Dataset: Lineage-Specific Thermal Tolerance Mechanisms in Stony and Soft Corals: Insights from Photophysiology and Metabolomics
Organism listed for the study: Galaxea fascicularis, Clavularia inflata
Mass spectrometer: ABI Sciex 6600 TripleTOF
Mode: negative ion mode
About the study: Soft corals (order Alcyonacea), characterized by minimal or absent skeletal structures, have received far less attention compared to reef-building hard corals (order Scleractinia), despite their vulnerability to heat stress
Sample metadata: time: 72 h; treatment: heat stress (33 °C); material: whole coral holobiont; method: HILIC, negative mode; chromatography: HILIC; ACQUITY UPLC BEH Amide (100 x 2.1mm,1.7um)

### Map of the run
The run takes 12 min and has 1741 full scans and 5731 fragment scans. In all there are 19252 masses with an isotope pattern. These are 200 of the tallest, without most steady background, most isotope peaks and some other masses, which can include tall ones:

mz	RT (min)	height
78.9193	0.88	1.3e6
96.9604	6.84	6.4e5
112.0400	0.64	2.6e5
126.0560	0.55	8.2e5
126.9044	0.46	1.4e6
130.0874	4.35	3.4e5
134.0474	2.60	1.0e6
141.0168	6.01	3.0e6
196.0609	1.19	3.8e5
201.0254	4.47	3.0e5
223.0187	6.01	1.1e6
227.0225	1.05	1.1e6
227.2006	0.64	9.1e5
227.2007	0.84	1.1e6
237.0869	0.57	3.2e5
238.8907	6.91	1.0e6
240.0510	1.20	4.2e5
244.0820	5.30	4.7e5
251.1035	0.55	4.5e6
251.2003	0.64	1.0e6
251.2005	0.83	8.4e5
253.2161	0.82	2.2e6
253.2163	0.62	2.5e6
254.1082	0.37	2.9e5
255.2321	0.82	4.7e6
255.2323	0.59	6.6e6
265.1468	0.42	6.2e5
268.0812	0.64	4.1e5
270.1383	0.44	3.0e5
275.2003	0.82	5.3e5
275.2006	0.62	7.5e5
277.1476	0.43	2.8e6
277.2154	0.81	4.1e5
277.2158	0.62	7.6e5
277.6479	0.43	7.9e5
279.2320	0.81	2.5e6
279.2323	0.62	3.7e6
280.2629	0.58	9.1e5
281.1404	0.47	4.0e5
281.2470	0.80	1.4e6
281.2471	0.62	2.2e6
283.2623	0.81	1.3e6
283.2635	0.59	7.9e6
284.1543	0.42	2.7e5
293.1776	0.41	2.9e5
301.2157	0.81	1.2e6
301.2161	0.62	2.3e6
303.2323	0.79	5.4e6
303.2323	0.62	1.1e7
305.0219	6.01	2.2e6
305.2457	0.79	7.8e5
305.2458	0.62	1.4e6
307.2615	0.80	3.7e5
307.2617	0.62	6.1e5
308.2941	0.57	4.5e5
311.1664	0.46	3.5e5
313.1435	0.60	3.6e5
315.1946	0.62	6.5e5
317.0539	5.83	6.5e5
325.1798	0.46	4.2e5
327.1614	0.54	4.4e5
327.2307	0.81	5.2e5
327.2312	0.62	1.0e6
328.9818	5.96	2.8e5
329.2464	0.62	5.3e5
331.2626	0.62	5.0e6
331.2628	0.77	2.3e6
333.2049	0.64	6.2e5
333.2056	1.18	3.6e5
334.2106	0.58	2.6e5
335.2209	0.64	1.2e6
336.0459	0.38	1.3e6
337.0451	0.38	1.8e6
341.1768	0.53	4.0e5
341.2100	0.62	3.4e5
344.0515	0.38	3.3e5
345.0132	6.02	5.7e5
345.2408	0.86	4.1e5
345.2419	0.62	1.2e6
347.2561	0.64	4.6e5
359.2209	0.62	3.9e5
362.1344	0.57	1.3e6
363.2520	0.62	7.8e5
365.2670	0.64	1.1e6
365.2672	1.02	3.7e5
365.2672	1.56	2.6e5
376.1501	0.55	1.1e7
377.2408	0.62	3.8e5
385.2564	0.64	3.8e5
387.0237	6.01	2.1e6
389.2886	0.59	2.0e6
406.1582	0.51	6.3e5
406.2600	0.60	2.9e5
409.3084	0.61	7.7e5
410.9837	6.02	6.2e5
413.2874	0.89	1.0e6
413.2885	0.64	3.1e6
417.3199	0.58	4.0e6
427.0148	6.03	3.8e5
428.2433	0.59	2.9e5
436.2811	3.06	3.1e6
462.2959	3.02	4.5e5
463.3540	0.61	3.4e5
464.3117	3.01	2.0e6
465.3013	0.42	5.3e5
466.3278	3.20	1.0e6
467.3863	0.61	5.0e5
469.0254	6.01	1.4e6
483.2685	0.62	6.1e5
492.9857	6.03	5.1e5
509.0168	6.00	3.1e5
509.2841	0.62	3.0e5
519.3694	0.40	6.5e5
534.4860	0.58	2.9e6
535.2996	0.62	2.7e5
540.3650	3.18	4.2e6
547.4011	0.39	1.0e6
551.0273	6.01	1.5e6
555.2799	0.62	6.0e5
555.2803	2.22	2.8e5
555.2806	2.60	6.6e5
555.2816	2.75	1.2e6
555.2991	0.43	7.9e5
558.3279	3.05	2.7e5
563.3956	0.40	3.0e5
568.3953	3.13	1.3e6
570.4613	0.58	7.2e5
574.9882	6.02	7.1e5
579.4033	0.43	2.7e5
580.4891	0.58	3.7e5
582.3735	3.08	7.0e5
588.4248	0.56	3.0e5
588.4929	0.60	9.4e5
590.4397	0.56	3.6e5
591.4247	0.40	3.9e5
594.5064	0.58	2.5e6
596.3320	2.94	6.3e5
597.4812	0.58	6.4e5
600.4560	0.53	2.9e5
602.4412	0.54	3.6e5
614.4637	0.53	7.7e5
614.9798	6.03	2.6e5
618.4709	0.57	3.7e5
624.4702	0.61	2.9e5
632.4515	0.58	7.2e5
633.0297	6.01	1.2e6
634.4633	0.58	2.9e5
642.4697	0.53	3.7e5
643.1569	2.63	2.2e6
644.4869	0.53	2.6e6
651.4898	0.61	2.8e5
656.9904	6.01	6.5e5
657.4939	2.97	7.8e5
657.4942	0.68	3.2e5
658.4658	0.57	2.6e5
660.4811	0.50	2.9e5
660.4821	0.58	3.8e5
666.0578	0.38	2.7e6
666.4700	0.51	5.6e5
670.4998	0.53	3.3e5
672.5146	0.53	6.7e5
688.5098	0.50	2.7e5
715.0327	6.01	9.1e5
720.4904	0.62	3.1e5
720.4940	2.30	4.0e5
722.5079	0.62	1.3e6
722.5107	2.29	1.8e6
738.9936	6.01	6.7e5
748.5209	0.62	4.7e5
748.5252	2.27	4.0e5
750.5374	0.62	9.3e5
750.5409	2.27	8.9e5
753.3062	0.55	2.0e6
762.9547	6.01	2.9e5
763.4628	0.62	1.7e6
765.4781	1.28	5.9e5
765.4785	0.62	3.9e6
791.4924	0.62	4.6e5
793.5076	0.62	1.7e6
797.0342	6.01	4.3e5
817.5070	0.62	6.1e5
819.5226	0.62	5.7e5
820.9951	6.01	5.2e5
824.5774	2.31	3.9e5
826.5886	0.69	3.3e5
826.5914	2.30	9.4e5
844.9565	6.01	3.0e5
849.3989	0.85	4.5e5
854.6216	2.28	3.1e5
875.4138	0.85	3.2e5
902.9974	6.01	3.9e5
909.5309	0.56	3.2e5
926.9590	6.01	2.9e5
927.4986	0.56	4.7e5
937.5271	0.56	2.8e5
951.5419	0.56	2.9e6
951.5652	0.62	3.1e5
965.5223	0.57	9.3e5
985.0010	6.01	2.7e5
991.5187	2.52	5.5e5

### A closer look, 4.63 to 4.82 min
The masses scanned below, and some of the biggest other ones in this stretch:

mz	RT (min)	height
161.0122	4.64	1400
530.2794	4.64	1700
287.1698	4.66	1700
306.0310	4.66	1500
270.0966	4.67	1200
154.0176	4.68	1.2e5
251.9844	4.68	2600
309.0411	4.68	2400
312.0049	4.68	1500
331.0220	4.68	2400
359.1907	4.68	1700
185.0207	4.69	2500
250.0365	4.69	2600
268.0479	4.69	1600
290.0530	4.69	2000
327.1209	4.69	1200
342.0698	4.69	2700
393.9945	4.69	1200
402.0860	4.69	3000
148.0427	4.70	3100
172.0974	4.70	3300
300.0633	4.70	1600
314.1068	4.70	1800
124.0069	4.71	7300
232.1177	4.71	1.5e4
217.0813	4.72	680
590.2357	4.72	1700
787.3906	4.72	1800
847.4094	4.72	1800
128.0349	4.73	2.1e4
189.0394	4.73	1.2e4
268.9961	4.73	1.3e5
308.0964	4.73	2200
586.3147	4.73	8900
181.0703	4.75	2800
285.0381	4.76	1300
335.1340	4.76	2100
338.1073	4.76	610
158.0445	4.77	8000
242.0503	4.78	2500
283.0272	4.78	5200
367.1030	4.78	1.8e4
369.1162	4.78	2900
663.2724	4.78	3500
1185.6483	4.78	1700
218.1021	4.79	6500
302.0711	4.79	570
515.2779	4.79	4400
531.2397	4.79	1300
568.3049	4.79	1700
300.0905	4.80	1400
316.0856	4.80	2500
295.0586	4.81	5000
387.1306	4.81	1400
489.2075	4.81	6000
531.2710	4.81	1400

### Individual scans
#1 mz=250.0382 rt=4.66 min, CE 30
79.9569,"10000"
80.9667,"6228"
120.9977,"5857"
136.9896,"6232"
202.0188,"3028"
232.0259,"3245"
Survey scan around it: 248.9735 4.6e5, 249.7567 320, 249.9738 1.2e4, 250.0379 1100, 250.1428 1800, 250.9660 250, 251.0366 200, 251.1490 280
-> Best ion formula, uncertain: C8H12NO6S-. The spectrum may be mixed.
Peak assignments: 232.0259 C8H10NO5S- loss of H2O; 202.0188 C7H8NO4S- loss of CH4O2; 136.9896 C3H5O4S-; 120.9977 C3H5O3S-

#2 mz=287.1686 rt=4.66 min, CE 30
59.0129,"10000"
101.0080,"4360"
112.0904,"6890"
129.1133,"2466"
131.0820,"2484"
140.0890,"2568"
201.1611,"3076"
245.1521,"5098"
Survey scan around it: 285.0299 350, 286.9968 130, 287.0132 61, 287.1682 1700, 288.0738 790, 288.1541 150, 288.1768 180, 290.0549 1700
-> Fragments with one fitting formula: 129.1133 C5H13N4-, 59.0129 C2H3O2-.

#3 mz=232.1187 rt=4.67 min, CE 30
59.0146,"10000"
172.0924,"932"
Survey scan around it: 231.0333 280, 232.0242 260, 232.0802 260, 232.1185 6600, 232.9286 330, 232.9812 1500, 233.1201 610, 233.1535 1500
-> Ion C10H18NO5-, likely [M-H]- of C10H19NO5; structure open. A better scan would help confirm this.
Peak assignments: 59.0146 C2H3O2-

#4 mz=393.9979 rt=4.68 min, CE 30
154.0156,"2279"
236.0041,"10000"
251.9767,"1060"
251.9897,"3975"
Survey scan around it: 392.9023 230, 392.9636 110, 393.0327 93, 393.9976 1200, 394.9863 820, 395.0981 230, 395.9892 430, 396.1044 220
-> Formula candidates: C10H8N3O14- 0.22.

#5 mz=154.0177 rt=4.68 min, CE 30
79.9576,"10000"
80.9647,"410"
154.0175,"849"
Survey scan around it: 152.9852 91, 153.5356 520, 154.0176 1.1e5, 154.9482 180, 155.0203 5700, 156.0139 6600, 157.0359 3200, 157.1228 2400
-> Ion C3H8NO4S-, likely [M-H]- of C3H9NO4S; structure open.
Peak assignments: 154.0175 C3H8NO4S- (precursor); 80.9647 HO3S- loss of C3H7NO

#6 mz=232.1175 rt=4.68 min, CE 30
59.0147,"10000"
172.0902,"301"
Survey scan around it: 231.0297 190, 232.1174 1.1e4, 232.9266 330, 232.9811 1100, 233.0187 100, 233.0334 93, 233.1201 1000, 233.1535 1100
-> Ion C10H18NO5-, likely [M-H]- of C10H19NO5; structure open. A better scan would help confirm this.
Peak assignments: 59.0147 C2H3O2-

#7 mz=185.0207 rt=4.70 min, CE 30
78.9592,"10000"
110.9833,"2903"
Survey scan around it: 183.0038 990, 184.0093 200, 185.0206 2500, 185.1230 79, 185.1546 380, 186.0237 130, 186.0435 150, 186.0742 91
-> Reads as inorganic or metal-containing ion.

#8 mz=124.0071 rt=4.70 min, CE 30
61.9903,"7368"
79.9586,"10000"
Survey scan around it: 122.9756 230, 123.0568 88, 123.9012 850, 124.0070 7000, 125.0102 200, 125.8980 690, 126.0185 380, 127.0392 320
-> Composition C2H6NO3S-; not identified further.

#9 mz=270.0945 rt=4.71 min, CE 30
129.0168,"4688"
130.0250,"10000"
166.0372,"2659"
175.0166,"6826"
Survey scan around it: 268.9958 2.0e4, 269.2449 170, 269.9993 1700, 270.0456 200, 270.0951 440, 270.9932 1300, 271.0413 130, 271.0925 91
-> Best ion formula, uncertain: C12H16NO6-. A better scan would help confirm this. Much of the strong signal is not assigned to this ion. The spectrum may be mixed.

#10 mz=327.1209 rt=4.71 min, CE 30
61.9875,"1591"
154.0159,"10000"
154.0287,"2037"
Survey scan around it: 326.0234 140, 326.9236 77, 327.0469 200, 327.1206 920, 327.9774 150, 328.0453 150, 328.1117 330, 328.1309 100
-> Best ion formula, uncertain: C11H23N2O7S-. Another ion of the same compound would help confirm this.

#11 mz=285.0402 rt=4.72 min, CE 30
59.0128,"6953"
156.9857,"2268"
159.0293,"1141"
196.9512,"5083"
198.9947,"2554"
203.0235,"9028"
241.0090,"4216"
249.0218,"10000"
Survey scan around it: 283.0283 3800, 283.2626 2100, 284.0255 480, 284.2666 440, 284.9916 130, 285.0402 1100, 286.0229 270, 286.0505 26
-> Precursor loses 2 H2O to 249.0218. Fragments with one fitting formula: 59.0128 C2H3O2-. Formula candidates: C15H10ClN2O2- 0.11.

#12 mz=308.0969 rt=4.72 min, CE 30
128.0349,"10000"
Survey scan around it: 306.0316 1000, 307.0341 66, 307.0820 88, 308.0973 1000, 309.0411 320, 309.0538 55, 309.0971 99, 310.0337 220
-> Tentatively NC(CCC(=O)OC1OC(CO)C(O)C(O)C1O)C(=O)O or a related isomer (C11H19NO9, [M-H]-).
Peak assignments: 128.0349 C5H6NO3-
Chance of each structure for C11H19NO9 [M-H]-: 41% NC(CCC(=O)OC1OC(CO)C(O)C(O)C1O)C(=O)O; 59% not listed

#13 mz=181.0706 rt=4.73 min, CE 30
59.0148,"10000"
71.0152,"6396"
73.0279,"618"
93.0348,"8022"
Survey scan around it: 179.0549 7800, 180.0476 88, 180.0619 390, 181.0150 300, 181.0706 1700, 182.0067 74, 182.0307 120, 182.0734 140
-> Ion C6H13O6-, likely [M-H]- of C6H14O6; structure open.
Peak assignments: 73.0279 C3H5O2-; 71.0152 C3H3O2-; 59.0148 C2H3O2-

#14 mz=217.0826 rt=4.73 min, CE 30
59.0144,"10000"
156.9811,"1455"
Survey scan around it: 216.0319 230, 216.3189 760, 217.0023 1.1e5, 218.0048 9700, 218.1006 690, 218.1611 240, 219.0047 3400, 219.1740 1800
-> Best ion formula, uncertain: C8H13N2O5-. The spectrum may be mixed.
Peak assignments: 59.0144 C2H3O2-
Chance of each structure for C8H14N2O5 [M-H]-: 13% CC(=O)OCC(NC(=O)C(C)N)C(=O)O (in silico); 87% not listed

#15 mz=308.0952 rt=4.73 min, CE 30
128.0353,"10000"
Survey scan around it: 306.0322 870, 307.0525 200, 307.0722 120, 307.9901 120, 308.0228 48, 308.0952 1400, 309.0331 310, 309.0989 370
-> Tentatively NC(CCC(=O)OC1OC(CO)C(O)C(O)C1O)C(=O)O or a related isomer (C11H19NO9, [M-H]-). A better scan would help confirm this.
Peak assignments: 128.0353 C5H6NO3-
Chance of each structure for C11H19NO9 [M-H]-: 30% NC(CCC(=O)OC1OC(CO)C(O)C(O)C1O)C(=O)O; 70% not listed

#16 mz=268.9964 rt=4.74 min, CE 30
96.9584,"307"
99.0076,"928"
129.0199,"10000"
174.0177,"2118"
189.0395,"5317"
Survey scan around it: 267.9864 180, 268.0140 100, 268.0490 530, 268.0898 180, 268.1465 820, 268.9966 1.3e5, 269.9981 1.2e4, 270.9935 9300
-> Ion C7H9O9S-, likely [M-H]- of C7H10O9S; structure open.
Peak assignments: 189.0395 C7H9O6- loss of SO3; 129.0199 C5H5O4-; 99.0076 C4H3O3-
Chance of each structure for C7H10O9S [M-H]-: 13% COC1=C(OS(=O)(=O)O)C(=O)OC1C(O)CO (in silico); 8% COC1=C(OS(=O)(=O)O)C(C(O)CO)OC1=O (in silico); 79% not listed

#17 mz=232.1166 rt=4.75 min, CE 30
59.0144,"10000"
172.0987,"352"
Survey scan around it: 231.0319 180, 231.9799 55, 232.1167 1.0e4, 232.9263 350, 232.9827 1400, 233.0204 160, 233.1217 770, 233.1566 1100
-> Ion C10H18NO5-, likely [M-H]- of C10H19NO5; structure open.
Peak assignments: 59.0144 C2H3O2-

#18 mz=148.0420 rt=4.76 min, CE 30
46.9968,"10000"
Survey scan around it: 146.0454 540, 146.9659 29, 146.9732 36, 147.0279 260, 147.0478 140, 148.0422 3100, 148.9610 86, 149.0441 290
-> Likely Methionine, CSCCC(N)C(=O)O (C5H11NO2S, [M-H]-). Likely class: Carboxylic acids and derivatives. A better scan would help confirm this.
Peak assignments: 46.9968 CH3S-
Chance of each structure for C5H11NO2S [M-H]-: 84% Methionine, CSCCC(N)C(=O)O; 16% not listed

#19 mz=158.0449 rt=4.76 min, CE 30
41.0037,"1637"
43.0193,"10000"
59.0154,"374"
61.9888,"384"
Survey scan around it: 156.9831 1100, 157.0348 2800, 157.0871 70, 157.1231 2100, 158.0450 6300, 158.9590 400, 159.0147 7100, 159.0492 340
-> Ion C6H8NO4-, likely [M-H]- of C6H9NO4; structure open.
Peak assignments: 43.0193 C2H3O-; 41.0037 C2HO-
Chance of each structure for C6H9NO4 [M-H]-: 6% 2-acetamido-4-oxobutanoic acid, CC(=O)NC(CC=O)C(=O)O; 4% 2-formamido-5-oxopentanoic acid, O=CCCC(NC=O)C(=O)O; 90% not listed

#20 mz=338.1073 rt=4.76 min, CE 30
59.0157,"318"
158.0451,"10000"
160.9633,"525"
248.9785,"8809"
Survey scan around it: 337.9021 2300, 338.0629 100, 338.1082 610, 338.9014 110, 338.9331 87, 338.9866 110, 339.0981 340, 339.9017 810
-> Best ion formula, uncertain: C12H20NO10-. The spectrum may be mixed.
Peak assignments: 158.0451 C6H8NO4-

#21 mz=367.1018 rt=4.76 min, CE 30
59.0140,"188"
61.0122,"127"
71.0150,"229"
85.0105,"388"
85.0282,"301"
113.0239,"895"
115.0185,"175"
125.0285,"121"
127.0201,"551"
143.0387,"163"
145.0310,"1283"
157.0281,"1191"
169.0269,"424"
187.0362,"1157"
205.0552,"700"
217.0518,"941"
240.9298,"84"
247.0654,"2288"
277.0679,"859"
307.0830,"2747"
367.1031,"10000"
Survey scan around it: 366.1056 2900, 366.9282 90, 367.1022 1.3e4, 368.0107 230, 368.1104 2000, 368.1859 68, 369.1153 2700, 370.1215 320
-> Precursor loses C2H4O2 to 307.0830. Fragments with one fitting formula: 71.0150 C3H3O2-, 59.0140 C2H3O2-.

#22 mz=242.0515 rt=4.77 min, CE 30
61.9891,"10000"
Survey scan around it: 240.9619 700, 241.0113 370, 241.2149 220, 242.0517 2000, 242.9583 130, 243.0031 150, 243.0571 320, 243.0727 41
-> Composition C6H12NO9-; not identified further. A better scan would help confirm this.

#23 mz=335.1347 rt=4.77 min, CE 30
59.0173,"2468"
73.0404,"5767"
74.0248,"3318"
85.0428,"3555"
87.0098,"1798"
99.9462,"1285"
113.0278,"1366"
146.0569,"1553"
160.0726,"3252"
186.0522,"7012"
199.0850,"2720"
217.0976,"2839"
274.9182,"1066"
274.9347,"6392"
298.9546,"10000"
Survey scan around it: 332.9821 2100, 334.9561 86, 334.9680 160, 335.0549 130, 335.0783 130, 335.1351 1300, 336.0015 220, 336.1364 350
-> Fragments with one fitting formula: 87.0098 C3H3O3-, 74.0248 C2H4NO2-, 73.0404 C2H5N2O-.

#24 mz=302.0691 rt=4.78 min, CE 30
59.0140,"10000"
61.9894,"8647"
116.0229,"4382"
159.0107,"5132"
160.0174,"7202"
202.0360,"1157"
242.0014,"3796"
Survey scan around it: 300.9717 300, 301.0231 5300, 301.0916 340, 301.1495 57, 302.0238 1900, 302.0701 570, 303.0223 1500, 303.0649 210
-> Best ion formula, uncertain: C8H16NO11-. Another ion of the same compound would help confirm this. Much of the strong signal is not assigned to this ion. The spectrum may be mixed.

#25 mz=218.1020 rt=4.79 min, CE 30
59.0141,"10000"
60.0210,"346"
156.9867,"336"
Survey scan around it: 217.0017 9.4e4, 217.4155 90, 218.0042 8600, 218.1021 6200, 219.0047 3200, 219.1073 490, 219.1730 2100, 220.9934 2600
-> Composition C9H16NO5-; not identified further.
Peak assignments: 59.0141 C2H3O2-

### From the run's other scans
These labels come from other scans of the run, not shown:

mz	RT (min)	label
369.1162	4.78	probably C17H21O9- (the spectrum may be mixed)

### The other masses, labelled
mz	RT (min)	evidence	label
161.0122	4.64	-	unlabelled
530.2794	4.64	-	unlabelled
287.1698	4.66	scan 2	unlabelled
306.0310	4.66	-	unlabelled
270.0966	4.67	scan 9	tentatively C12H16NO6- (the spectrum may be mixed)
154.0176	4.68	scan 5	probably C3H9NO4S [M-H]-
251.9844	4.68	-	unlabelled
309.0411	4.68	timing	probably [2M-H]- of the molecule that gives 154.0176 (C3H9NO4S)
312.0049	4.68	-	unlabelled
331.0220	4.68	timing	probably [2M+Na-2H]- of the molecule that gives 154.0176 (C3H9NO4S)
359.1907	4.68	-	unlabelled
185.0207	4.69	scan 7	probably an inorganic or metal-containing ion
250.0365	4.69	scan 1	tentatively C8H12NO6S- (the spectrum may be mixed)
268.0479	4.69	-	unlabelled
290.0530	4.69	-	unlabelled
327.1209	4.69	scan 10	tentatively C11H23N2O7S-
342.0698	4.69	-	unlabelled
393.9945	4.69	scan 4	unlabelled
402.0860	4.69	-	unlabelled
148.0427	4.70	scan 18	likely Methionine, C5H11NO2S [M-H]-
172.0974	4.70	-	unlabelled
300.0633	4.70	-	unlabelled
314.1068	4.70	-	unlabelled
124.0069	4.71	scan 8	C2H6NO3S-
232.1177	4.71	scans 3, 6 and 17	probably C10H19NO5 [M-H]-
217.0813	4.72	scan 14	tentatively C8H13N2O5- (the spectrum may be mixed)
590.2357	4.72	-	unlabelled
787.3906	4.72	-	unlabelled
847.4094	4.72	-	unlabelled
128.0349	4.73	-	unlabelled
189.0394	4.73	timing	probably an in-source fragment of the molecule that gives 268.9961 (C7H10O9S)
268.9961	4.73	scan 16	probably C7H10O9S [M-H]-
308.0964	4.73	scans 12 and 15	tentatively NC(CCC(=O)OC1OC(CO)C(O)C(O)C1O)C(=O)O or an isomer, C11H19NO9 [M-H]-
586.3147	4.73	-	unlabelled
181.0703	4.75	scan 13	probably C6H14O6 [M-H]-
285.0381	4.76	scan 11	unlabelled
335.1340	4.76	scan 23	unlabelled
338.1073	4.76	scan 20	tentatively C12H20NO10- (the spectrum may be mixed)
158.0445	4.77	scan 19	probably C6H9NO4 [M-H]-
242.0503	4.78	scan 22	probably C6H12NO9-
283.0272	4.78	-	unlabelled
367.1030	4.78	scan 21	unlabelled
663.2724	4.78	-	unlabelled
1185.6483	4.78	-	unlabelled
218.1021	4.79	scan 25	C9H16NO5-
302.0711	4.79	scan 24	tentatively C8H16NO11- (the spectrum may be mixed)
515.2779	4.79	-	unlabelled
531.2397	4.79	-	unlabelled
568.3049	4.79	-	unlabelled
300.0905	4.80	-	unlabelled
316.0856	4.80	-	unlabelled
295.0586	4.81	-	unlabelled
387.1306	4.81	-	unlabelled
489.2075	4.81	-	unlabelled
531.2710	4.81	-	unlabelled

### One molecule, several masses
- At 4.68 min, 3 masses probably come from one molecule, C3H9NO4S: 154.0176 [M-H]-, 309.0411 [2M-H]- and 331.0220 [2M+Na-2H]-.
- At 4.73 min, 2 masses probably come from one molecule, C7H10O9S: 268.9961 [M-H]- and 189.0394 fragment.